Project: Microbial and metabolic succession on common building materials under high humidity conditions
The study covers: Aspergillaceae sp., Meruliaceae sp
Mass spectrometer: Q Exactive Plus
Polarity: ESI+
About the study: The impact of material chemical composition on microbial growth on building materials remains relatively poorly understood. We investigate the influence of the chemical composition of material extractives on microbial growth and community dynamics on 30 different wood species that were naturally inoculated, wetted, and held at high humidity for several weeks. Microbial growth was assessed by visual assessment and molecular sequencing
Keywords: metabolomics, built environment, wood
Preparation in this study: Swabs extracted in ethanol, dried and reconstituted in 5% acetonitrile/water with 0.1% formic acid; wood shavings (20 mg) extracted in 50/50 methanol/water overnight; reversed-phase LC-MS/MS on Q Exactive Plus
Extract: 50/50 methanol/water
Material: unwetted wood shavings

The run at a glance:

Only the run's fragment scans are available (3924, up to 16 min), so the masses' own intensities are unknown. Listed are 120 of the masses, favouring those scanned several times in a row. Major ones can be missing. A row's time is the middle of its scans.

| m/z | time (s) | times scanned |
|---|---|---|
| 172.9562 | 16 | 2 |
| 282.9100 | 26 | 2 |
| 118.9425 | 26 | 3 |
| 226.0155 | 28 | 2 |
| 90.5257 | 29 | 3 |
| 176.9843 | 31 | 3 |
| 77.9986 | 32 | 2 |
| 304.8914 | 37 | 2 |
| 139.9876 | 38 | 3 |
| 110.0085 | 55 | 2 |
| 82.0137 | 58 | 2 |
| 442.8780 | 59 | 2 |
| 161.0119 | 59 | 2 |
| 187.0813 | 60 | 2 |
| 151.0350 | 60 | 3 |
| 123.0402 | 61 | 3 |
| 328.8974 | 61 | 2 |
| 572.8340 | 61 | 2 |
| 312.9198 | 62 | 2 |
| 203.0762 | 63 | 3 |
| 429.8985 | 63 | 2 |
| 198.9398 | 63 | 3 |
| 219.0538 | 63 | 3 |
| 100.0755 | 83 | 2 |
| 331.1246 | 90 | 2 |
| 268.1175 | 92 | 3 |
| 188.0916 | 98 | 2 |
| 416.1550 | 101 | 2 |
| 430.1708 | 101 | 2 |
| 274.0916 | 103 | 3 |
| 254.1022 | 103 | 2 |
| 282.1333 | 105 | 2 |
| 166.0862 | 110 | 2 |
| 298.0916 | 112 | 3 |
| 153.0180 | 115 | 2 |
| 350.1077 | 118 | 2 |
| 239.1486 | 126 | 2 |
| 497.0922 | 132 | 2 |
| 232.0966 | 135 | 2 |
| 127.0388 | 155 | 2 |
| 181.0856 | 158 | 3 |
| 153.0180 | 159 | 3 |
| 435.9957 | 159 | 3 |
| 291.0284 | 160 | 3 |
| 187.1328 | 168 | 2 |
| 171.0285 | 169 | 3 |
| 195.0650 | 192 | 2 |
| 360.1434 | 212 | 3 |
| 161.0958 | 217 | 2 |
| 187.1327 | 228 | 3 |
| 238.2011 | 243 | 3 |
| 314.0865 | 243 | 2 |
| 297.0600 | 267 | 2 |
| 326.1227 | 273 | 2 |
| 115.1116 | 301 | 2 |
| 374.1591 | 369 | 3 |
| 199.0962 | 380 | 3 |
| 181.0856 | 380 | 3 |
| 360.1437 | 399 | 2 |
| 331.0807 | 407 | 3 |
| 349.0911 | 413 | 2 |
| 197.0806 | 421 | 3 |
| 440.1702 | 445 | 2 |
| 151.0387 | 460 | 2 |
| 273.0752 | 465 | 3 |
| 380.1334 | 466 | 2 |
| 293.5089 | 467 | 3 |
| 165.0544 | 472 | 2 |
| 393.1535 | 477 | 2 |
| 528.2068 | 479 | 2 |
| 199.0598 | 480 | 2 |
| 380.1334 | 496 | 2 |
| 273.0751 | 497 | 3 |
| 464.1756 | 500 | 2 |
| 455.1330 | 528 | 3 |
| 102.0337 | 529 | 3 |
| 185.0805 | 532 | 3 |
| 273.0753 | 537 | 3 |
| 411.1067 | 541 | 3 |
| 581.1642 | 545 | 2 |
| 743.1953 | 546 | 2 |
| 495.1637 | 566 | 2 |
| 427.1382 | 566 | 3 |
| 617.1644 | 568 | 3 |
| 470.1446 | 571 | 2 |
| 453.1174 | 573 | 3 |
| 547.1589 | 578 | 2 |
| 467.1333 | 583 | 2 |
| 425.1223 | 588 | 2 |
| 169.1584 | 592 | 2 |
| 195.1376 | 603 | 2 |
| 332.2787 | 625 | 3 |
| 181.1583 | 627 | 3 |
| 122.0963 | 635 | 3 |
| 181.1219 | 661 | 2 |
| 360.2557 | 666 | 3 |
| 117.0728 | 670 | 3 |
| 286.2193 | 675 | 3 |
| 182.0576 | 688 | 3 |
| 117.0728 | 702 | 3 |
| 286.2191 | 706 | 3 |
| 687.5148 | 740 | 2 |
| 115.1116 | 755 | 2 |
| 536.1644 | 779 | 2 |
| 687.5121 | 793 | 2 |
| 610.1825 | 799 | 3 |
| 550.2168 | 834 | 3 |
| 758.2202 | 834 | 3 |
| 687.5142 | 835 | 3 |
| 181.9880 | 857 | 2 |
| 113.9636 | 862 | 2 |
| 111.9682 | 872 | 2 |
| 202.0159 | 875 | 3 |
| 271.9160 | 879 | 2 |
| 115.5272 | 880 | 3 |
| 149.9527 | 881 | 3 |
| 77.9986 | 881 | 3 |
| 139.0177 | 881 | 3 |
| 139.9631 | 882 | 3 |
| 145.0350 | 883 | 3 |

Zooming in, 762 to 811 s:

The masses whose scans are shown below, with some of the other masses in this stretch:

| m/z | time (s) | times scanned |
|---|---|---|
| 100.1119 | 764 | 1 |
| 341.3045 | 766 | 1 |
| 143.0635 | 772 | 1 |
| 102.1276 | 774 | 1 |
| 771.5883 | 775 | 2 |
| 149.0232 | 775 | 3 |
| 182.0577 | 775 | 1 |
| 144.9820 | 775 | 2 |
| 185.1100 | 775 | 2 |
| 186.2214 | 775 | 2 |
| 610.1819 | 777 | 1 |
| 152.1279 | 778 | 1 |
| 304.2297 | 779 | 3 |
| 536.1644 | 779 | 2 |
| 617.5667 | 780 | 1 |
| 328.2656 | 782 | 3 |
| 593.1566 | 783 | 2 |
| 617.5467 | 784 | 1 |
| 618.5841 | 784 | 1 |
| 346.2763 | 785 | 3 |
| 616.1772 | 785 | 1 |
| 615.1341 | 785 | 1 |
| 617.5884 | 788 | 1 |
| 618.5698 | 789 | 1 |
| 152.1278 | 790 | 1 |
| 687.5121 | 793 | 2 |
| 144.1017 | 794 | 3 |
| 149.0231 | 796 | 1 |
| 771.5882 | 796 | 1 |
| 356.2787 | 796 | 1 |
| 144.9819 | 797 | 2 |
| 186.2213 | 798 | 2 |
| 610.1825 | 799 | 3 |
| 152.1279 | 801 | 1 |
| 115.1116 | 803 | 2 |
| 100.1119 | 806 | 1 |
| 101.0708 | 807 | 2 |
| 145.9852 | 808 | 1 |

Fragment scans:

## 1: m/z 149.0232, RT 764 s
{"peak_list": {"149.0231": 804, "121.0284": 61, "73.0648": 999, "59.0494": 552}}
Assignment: The ion is C8H5O3+. A better scan would help confirm this. Some main peaks are unassigned, so the spectrum may be mixed.

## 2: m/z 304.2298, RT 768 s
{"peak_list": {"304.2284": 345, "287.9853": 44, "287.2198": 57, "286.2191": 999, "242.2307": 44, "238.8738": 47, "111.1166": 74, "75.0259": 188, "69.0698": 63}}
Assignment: Mass differences fit H2O to 286.2191. Fragments with one fitting formula: 111.1166 C8H15+, 69.0698 C5H9+. Ranked ion formulas (unconfirmed): C16H34NO2S+, score 0.45.

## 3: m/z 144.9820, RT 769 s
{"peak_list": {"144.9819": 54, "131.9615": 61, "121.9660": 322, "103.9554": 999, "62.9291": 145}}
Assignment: Reads as inorganic or metal-containing ion. Confidence 0.80.

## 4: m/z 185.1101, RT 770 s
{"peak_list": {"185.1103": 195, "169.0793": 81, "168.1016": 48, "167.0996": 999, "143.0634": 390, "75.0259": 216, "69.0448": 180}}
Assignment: Mass differences fit H2O to 167.0996, C3H6 to 143.0634. Fragments with one fitting formula: 69.0448 C3H5N2+.

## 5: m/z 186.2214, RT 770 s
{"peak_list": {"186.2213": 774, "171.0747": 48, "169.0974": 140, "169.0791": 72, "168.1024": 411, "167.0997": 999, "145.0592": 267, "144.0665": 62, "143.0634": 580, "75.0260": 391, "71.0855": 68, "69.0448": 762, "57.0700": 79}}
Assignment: Tentative composition C12H28N+. The call may need more than this one scan. Some main peaks are unassigned, so the spectrum may be mixed.

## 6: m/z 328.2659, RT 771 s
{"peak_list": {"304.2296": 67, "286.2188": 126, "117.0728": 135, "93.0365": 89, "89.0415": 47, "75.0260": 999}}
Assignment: Mass differences fit C3H6 to 286.2188. Ranked ion formulas (unconfirmed): C19H38NOS+, score 0.72. Top candidate: [M+H]+ of C19H37NOS. Under C19H38NOS+: assigned ions: 286.2188 C16H32NOS+, 117.0728 C6H13S+, 93.0365 C3H9OS+, 89.0415 C4H9S+, 75.0260 C3H7S+.

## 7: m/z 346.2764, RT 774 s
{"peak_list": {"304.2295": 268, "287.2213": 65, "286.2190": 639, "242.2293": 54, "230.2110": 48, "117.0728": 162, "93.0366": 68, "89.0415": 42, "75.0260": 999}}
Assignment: Mass differences fit C3H6 to 304.2295. Ranked ion formulas (unconfirmed): C19H40NO2S+, score 0.48.

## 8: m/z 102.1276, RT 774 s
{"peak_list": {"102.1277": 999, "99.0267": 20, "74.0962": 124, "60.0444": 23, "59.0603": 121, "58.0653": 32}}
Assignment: [M+H]+ of C6H15N; best candidate, uncertain: Triethylamine, CCN(CC)CC.

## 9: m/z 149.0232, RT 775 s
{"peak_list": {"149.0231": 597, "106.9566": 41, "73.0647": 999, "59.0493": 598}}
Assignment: Tentative composition C8H5O3+. May be an in-source fragment. Some main peaks are unassigned, so the spectrum may be mixed.

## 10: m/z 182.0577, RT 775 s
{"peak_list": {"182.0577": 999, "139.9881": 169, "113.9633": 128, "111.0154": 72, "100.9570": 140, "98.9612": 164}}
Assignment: Tentative composition C7H13KNO2+. This ion alone may not settle the call.

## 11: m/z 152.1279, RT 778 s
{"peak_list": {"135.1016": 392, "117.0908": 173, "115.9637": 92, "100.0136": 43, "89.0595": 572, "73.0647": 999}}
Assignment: Likely 2-(2-Ethoxyethoxy)ethanol, CCOCCOCCO (C6H14O3, [M+NH4]+). Confidence 0.80.
Structure candidates for C6H14O3 [M+NH4]+, most likely first: 80% 2-(2-Ethoxyethoxy)ethanol, CCOCCOCCO; 20% not listed
Peak formulas, by exact mass: 135.1016: C6H15O3+ (NH3 lost); 117.0908: C6H13O2+ (H2O + NH3 lost); 89.0595: C4H9O2+; 73.0647: C4H9O+

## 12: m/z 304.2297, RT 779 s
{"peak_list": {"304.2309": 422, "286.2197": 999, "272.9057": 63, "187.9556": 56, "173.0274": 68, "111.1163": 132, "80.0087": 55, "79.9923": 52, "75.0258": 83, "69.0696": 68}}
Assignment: Tentative composition C16H34NO2S+. A better scan would help confirm this. Confidence 0.67.
Structure candidates for C16H33NO2S [M+H]+, most likely first: 17% 4-[[methyl(9-sulfanylnonyl)amino]methyl]oxan-4-ol, CN(CCCCCCCCCS)CC1(O)CCOCC1; 83% not listed
Peak formulas, by exact mass: 304.2309: C16H34NO2S+ (precursor); 286.2197: C16H32NOS+ (H2O lost); 111.1163: C8H15+; 75.0258: C3H7S+; 69.0696: C5H9+

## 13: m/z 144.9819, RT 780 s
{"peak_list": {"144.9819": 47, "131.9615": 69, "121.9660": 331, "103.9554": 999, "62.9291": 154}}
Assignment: Reads as inorganic or metal-containing ion. Confidence 0.80.

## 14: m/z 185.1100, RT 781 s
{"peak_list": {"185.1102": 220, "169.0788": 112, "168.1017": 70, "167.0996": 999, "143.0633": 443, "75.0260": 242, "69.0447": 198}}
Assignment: Mass differences fit H2O to 167.0996, C3H6 to 143.0633. Fragments with one fitting formula: 69.0447 C3H5N2+.

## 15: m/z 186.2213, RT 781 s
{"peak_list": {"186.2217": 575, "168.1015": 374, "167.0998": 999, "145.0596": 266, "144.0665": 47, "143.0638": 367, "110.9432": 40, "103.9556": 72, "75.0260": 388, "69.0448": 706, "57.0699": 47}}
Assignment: Tentative composition C12H28N+. A better scan would help confirm this. Some main peaks are unassigned, so the spectrum may be mixed.

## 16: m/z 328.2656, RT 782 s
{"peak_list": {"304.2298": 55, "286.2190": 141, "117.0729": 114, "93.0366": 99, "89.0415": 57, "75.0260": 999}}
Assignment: Mass differences fit C3H6 to 286.2190. Ranked ion formulas (unconfirmed): C19H38NOS+, score 0.54. Top candidate: [M+H]+ of C19H37NOS. Under C19H38NOS+: assigned product ions: 286.2190 C16H32NOS+, 117.0729 C6H13S+, 93.0366 C3H9OS+, 89.0415 C4H9S+, 75.0260 C3H7S+.

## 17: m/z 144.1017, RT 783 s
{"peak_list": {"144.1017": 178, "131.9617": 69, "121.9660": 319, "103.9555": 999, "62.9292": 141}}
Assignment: Tentative composition C7H14NO2+. Some main peaks are unassigned, so the spectrum may be mixed.

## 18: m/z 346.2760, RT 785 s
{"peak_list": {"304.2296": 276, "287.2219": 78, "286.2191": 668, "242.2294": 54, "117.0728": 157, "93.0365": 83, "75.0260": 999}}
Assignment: Mass differences fit C3H6 to 304.2296. Ranked ion formulas (unconfirmed): C19H40NO2S+, score 0.10.

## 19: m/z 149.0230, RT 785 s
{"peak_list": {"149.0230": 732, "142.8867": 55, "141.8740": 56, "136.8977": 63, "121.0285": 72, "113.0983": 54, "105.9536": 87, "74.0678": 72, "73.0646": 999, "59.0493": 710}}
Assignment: The ion is C8H5O3+. A better scan would help confirm this. Some main peaks are unassigned, so the spectrum may be mixed.

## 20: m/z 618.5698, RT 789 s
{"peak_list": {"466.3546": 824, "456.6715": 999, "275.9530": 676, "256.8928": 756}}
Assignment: Reads as inorganic or metal-containing ion. Confidence 0.65.

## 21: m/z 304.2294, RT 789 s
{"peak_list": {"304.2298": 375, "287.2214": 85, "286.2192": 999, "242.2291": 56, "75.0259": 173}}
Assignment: Tentative composition C16H34NO2S+. A better scan would help confirm this. Confidence 0.61.
Structure candidates for C16H33NO2S [M+H]+, most likely first: 14% 4-[[methyl(9-sulfanylnonyl)amino]methyl]oxan-4-ol, CN(CCCCCCCCCS)CC1(O)CCOCC1; 86% not listed
Peak formulas, by exact mass: 304.2298: C16H34NO2S+ (precursor); 286.2192: C16H32NOS+ (H2O lost); 75.0259: C3H7S+

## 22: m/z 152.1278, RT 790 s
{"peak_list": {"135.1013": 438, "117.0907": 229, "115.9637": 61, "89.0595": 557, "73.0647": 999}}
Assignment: Likely 2-(2-Ethoxyethoxy)ethanol, CCOCCOCCO (C6H14O3, [M+NH4]+). Confidence 0.80.
Structure candidates for C6H14O3 [M+NH4]+, most likely first: 80% 2-(2-Ethoxyethoxy)ethanol, CCOCCOCCO; 20% not listed
Peak formulas, by exact mass: 135.1013: C6H15O3+ (NH3 lost); 117.0907: C6H13O2+ (H2O + NH3 lost); 89.0595: C4H9O2+; 73.0647: C4H9O+

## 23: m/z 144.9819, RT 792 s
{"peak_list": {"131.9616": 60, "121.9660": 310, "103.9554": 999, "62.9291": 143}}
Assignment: Reads as inorganic or metal-containing ion. Confidence 0.80.

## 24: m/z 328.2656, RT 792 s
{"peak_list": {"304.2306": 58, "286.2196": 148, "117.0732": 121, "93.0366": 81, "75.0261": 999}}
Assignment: Mass differences fit C3H6 to 286.2196. Ranked ion formulas (unconfirmed): C19H38NOS+, score 0.54. Top candidate: [M+H]+ of C19H37NOS. Under C19H38NOS+: assigned ions: 286.2196 C16H32NOS+, 117.0732 C6H13S+, 93.0366 C3H9OS+, 75.0261 C3H7S+.

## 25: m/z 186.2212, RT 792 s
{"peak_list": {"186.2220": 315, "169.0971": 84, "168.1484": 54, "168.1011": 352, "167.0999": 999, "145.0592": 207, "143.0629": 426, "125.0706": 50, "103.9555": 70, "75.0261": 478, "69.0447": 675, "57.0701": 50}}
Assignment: Tentative composition C12H28N+. A better scan would help confirm this. Some main peaks are unassigned, so the spectrum may be mixed.

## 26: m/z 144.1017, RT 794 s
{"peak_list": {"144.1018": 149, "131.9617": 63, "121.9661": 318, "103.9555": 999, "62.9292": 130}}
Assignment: Tentative composition C7H14NO2+. Some main peaks are unassigned, so the spectrum may be mixed.

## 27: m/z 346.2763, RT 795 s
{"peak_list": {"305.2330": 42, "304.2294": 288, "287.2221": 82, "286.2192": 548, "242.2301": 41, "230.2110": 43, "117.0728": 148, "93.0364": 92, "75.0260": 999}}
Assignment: Mass differences fit C3H6 to 304.2294. Ranked ion formulas (unconfirmed): C19H40NO2S+, score 0.52. Top candidate: [M+H]+ of C19H39NO2S. Under C19H40NO2S+: peaks explained: 304.2294 C16H34NO2S+, 286.2192 C16H32NOS+, 230.2110 C13H28NO2+, 117.0728 C6H13S+, 93.0364 C3H9OS+, 75.0260 C3H7S+.

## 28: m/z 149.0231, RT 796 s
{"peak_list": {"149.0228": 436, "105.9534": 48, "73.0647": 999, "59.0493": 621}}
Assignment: The ion is C8H5O3+. A better scan would help confirm this. Some main peaks are unassigned, so the spectrum may be mixed.

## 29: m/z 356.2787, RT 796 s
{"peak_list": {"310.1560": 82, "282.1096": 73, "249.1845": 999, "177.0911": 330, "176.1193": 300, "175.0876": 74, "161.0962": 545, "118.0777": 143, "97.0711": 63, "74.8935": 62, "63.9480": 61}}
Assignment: Ranked ion formulas (unconfirmed): C20H38NO4+, score 0.50.

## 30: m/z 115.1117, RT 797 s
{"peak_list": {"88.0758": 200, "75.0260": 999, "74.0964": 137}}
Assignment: Likely formula C7H14O ([M+H]+, ion C7H15O+).

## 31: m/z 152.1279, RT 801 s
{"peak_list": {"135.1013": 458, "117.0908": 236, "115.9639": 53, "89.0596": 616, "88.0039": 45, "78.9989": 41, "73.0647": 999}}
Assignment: Likely 2-(2-Ethoxyethoxy)ethanol, CCOCCOCCO (C6H14O3, [M+NH4]+). Confidence 0.80.
Structure candidates for C6H14O3 [M+NH4]+, most likely first: 80% 2-(2-Ethoxyethoxy)ethanol, CCOCCOCCO; 20% not listed
Peak formulas, by exact mass: 135.1013: C6H15O3+ (NH3 lost); 117.0908: C6H13O2+ (H2O + NH3 lost); 89.0596: C4H9O2+; 73.0647: C4H9O+

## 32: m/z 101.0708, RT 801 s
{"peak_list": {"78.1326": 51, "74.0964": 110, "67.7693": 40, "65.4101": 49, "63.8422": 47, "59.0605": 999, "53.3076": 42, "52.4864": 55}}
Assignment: Likely formula C4H8N2O ([M+H]+, ion C4H9N2O+). Confidence 0.99. Likely class: Carboxylic acids and derivatives.
Peak formulas, by exact mass: 59.0605: C2H7N2+ (C2H2O lost)

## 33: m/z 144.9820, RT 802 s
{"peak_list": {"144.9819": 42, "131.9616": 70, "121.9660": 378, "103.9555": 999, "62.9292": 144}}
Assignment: Reads as inorganic or metal-containing ion. Confidence 0.80.

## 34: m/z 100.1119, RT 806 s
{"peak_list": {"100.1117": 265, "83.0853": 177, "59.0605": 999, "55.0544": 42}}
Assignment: The ion is C6H14N+. Some main peaks are unassigned, so the spectrum may be mixed.

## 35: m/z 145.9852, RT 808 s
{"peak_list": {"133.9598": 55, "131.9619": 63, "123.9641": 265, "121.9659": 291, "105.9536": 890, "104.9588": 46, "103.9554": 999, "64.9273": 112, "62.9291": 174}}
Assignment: Reads as inorganic or metal-containing ion. Confidence 0.80.

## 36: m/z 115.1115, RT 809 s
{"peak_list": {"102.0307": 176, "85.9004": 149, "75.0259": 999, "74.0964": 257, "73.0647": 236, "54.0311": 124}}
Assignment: Likely formula C7H14O ([M+H]+, ion C7H15O+).

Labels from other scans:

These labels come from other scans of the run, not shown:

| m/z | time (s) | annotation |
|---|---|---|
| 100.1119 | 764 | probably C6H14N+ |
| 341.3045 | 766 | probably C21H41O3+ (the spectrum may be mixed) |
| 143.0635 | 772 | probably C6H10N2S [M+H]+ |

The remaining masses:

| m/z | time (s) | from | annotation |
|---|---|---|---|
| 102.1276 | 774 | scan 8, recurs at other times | tentatively Triethylamine, C6H15N [M+H]+, usually a lab contaminant (perhaps background, or a peak's tail) |
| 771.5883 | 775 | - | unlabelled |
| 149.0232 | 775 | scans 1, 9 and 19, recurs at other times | probably C8H5O3+ (the spectrum may be mixed) (perhaps background, or a peak's tail) |
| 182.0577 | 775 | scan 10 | tentatively C7H13KNO2+ |
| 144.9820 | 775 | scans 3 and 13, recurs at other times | probably an inorganic or metal-containing ion (perhaps background, or a peak's tail) |
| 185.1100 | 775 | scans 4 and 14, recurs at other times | unlabelled (perhaps background, or a peak's tail) |
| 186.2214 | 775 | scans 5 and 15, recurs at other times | tentatively C12H28N+ (the spectrum may be mixed) (perhaps background, or a peak's tail) |
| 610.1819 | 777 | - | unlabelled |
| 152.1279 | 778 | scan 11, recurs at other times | likely 2-(2-Ethoxyethoxy)ethanol, C6H14O3 [M+NH4]+, usually a lab contaminant (perhaps background, or a peak's tail) |
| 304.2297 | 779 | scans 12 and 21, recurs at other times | tentatively C16H34NO2S+ (perhaps background, or a peak's tail) |
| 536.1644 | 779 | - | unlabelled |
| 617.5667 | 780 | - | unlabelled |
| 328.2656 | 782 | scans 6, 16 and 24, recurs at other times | unlabelled (perhaps background, or a peak's tail) |
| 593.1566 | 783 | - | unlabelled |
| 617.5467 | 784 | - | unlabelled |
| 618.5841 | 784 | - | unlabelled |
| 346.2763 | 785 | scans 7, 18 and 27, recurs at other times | unlabelled (perhaps background, or a peak's tail) |
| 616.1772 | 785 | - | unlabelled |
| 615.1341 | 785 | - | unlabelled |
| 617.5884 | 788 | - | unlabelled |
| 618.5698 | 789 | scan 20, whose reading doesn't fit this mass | unlabelled |
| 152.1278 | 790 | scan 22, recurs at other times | likely 2-(2-Ethoxyethoxy)ethanol, C6H14O3 [M+NH4]+, usually a lab contaminant (perhaps background, or a peak's tail) |
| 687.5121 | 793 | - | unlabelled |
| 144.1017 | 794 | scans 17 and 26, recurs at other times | tentatively C7H14NO2+ (the spectrum may be mixed) (perhaps background, or a peak's tail) |
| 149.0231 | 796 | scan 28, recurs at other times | probably C8H5O3+ (the spectrum may be mixed) (perhaps background, or a peak's tail) |
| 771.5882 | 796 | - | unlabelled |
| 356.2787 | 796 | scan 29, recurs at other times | unlabelled (perhaps background, or a peak's tail) |
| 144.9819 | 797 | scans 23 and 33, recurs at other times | probably an inorganic or metal-containing ion (perhaps background, or a peak's tail) |
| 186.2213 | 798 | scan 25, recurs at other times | tentatively C12H28N+ (the spectrum may be mixed) (perhaps background, or a peak's tail) |
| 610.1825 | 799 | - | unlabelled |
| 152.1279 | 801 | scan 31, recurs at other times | likely 2-(2-Ethoxyethoxy)ethanol, C6H14O3 [M+NH4]+, usually a lab contaminant (perhaps background, or a peak's tail) |
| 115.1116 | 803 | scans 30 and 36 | probably C7H14O [M+H]+ |
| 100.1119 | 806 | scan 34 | probably C6H14N+ (the spectrum may be mixed) |
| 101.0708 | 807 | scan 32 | probably C4H8N2O [M+H]+ |
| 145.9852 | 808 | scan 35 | probably an inorganic or metal-containing ion |